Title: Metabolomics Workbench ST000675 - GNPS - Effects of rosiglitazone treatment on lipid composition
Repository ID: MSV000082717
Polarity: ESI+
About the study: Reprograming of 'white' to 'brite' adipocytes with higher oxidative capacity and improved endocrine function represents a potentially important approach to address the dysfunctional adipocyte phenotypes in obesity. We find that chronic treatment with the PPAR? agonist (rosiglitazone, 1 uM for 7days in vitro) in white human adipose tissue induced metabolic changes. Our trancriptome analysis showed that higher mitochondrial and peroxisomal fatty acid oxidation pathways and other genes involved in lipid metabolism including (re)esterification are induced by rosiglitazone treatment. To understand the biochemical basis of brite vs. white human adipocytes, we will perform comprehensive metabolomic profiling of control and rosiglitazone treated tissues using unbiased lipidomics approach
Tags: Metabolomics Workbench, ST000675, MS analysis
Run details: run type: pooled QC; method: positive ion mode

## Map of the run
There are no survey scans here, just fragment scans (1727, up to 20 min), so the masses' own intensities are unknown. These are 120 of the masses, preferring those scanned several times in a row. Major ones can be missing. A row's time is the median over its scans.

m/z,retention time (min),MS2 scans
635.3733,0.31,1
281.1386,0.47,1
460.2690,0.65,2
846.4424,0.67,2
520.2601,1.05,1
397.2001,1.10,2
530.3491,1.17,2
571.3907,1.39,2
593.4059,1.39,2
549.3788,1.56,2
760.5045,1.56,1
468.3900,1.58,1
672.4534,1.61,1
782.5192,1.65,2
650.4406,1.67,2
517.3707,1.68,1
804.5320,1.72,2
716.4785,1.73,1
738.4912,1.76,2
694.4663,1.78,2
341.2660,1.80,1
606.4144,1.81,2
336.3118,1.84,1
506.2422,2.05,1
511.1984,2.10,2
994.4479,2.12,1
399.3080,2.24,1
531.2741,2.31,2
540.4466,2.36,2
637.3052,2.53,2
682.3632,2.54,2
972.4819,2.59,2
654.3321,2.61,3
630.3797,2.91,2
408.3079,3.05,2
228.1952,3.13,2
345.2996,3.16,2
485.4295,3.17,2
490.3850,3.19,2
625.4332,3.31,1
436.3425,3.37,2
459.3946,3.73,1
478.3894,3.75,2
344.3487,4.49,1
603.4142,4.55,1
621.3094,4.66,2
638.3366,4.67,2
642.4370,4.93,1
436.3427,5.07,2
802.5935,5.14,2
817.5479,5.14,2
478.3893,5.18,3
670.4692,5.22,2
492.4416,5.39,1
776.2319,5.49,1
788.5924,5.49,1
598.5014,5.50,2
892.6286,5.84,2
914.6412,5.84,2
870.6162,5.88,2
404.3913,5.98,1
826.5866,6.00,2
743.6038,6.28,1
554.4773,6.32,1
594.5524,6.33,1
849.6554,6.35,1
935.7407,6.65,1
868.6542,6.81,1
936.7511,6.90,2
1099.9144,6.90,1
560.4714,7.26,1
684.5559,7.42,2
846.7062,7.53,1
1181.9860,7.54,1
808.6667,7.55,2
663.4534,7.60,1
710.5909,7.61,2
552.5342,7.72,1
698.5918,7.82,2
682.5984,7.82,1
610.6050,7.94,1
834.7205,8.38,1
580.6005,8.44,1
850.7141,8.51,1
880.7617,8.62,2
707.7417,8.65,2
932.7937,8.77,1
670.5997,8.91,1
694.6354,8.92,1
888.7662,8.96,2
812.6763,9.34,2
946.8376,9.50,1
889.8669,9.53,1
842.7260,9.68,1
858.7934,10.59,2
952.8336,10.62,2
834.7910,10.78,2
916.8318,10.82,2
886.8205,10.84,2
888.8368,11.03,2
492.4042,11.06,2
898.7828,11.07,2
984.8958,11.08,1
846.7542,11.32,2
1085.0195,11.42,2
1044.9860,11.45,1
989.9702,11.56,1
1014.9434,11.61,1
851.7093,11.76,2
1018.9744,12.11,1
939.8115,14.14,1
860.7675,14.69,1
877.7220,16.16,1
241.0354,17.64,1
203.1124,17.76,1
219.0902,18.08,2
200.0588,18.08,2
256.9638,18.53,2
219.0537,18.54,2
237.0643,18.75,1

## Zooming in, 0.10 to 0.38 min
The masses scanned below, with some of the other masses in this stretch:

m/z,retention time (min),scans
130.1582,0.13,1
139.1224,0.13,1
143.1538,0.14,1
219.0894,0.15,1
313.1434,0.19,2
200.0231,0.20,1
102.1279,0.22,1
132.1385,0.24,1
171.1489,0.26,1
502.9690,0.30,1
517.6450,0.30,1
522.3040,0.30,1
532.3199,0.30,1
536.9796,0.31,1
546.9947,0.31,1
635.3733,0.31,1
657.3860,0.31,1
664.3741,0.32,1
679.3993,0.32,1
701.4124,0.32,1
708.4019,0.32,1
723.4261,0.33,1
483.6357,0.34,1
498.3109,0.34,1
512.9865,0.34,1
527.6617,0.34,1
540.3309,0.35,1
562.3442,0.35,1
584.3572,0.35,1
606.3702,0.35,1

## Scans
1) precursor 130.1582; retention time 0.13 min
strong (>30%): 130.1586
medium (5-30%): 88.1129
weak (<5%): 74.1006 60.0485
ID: The ion is C8H20N+. Confidence 1.00. Class: Organonitrogen compounds.
Peaks:
  130.1586: precursor
  88.1129: C5H14N+ (loss of C3H6)

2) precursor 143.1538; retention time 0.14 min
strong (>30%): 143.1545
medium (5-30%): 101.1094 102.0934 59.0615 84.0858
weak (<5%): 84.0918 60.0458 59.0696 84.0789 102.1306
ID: Best ion formula, uncertain: C8H19N2+. A better scan would help confirm this.

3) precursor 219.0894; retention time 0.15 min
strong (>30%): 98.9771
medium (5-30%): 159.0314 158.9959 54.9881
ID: Likely metal adduct ion. Confidence 0.71.

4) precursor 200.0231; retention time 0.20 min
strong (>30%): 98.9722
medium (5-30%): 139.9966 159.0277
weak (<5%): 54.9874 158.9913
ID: Likely calcium adduct ion: CaC6H10NO4+. A better scan would help confirm this. Confidence 0.75.

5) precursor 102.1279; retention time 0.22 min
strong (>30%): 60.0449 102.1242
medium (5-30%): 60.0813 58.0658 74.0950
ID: Losses from the precursor: C3H6 to 60.0813. By mass alone: 60.0813 C3H10N+, 58.0658 C3H8N+. No confident formula. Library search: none.

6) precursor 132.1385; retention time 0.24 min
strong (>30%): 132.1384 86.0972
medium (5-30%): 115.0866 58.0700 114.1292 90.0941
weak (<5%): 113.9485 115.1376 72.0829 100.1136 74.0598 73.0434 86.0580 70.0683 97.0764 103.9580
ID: Likely formula C7H17NO ([M+H]+, ion C7H18NO+). Confidence 0.74. Class: Organonitrogen compounds. A better scan would help confirm this.
Peaks:
  132.1384: precursor
  86.0972: C5H12N+ (loss of C2H6O)
  74.0598: C3H8NO+ (loss of C4H10)
Ranked candidates for C7H17NO [M+H]+:
  0.12 N-methyl-N-propylpropan-1-amine oxide, CCC[N+](C)([O-])CCC (in silico)
  0.88 something else

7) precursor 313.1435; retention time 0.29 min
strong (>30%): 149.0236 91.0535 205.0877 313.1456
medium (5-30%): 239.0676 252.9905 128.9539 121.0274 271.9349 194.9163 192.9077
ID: Likely Benzyl butyl phthalate, CCCCOC(=O)c1ccccc1C(=O)OCc1ccccc1 or a close isomer (C19H20O4, [M+H]+). Confidence 0.80. Class: Benzene and substituted derivatives.
Peaks:
  313.1456: precursor
  205.0877: C12H13O3+
  149.0236: C8H5O3+
  91.0535: C7H7+
Ranked candidates for C19H20O4 [M+H]+:
  0.44 Benzyl butyl phthalate, CCCCOC(=O)c1ccccc1C(=O)OCc1ccccc1
  0.56 something else

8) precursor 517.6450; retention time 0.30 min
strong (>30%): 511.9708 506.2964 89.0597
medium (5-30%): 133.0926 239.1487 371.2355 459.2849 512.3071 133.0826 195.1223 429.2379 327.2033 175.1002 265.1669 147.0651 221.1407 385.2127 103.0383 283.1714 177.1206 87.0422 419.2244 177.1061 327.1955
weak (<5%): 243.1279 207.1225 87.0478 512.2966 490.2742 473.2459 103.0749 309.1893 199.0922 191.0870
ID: By mass alone: 103.0383 C4H7O3+, 89.0597 C4H9O2+. Possible markers: 89.0597 (polyethylene glycol unit). No confident formula. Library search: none.

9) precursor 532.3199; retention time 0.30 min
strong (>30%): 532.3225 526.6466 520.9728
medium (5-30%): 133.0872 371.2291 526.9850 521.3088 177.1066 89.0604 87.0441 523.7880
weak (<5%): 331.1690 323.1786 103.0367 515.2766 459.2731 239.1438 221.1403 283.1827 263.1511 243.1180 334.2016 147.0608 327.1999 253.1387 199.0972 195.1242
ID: By mass alone: 133.0872 C6H13O3+, 89.0604 C4H9O2+, 87.0441 C4H7O2+. Possible markers: 133.0872 (polyethylene glycol unit). No confident formula. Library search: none.

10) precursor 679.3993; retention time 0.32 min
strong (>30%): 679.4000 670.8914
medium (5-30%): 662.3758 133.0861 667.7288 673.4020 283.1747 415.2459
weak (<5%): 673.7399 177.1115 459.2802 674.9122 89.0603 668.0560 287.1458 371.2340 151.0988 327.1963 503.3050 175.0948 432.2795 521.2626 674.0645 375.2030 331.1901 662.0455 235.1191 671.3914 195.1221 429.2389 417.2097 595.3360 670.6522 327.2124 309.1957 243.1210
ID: Losses from the precursor: NH3 to 662.3758. By mass alone: 89.0603 C4H9O2+. No confident formula. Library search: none.

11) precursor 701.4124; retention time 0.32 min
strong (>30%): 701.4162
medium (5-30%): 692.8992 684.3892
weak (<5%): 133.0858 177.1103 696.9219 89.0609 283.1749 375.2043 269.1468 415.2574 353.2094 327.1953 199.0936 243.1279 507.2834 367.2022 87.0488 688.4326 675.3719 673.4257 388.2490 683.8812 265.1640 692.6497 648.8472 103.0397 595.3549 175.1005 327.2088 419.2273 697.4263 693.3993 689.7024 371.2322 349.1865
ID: Losses from the precursor: NH3 to 684.3892. By mass alone: 89.0609 C4H9O2+. No confident formula. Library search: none.

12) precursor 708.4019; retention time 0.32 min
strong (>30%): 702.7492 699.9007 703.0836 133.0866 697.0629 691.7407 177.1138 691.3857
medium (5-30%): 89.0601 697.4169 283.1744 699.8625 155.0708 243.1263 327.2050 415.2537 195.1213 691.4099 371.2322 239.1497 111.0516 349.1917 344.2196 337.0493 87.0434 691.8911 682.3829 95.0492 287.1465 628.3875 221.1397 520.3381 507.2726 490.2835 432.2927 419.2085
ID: By mass alone: 133.0866 C6H13O3+, 89.0601 C4H9O2+, 87.0434 C4H7O2+. Possible markers: 133.0866 (polyethylene glycol unit), 89.0601 (polyethylene glycol unit). No confident formula. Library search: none.

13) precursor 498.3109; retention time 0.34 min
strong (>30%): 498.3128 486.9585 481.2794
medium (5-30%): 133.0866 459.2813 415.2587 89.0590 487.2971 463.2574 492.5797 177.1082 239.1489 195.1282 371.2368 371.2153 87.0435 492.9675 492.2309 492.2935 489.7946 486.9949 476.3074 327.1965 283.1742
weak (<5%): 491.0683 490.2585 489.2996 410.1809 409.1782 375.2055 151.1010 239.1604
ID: By mass alone: 133.0866 C6H13O3+, 89.0590 C4H9O2+, 87.0435 C4H7O2+. Possible markers: 133.0866 (polyethylene glycol unit), 89.0590 (polyethylene glycol unit). No confident formula. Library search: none.

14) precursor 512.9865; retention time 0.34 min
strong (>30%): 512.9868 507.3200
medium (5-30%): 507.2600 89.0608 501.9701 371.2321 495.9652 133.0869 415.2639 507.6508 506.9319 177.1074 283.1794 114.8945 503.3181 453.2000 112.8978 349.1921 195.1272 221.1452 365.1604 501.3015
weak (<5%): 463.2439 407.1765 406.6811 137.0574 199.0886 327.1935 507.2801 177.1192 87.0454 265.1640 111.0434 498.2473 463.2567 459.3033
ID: By mass alone: 133.0869 C6H13O3+, 89.0608 C4H9O2+. Possible markers: 133.0869 (polyethylene glycol unit), 89.0608 (polyethylene glycol unit). No confident formula. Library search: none.

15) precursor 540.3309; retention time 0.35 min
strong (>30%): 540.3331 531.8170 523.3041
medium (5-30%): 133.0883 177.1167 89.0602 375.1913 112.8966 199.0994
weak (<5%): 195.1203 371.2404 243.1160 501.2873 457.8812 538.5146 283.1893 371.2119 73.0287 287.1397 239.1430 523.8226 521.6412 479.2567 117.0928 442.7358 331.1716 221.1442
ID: Losses from the precursor: NH3 to 523.3041. By mass alone: 89.0602 C4H9O2+. Possible markers: 89.0602 (polyethylene glycol unit). No confident formula. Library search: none.

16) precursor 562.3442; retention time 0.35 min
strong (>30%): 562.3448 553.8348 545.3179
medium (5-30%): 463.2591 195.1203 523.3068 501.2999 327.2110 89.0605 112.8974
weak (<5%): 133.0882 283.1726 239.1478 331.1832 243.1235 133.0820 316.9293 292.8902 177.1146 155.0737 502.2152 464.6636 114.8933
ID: Losses from the precursor: NH3 to 545.3179. By mass alone: 89.0605 C4H9O2+. No confident formula. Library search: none.

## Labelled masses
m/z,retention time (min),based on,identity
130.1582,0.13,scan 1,C8H20N+
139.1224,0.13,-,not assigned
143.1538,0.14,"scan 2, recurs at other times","tentatively C8H19N2+ (perhaps background, or a peak's tail)"
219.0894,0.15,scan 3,probably a metal adduct ion
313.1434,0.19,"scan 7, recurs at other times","likely Benzyl butyl phthalate or an isomer, C19H20O4 [M+H]+, usually a lab contaminant (perhaps background, or a peak's tail)"
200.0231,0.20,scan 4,probably a calcium adduct ion
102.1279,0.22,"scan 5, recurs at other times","not assigned (perhaps background, or a peak's tail)"
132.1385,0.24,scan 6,probably C7H17NO [M+H]+
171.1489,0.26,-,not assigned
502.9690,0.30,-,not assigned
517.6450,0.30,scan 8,not assigned
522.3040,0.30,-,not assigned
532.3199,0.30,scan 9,not assigned
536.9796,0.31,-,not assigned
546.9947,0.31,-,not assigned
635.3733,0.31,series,"likely a PEG-type polymer or detergent, one of a series with steps of C2H4O"
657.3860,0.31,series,"likely a PEG-type polymer or detergent, one of a series with steps of C2H4O"
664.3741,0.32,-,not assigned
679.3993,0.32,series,"likely a PEG-type polymer or detergent, one of a series with steps of C2H4O"
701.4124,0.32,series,"likely a PEG-type polymer or detergent, one of a series with steps of C2H4O"
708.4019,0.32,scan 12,not assigned
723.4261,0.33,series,"likely a PEG-type polymer or detergent, one of a series with steps of C2H4O"
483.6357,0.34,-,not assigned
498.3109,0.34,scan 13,not assigned
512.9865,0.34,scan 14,not assigned
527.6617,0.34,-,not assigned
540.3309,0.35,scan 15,not assigned
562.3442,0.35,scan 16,not assigned
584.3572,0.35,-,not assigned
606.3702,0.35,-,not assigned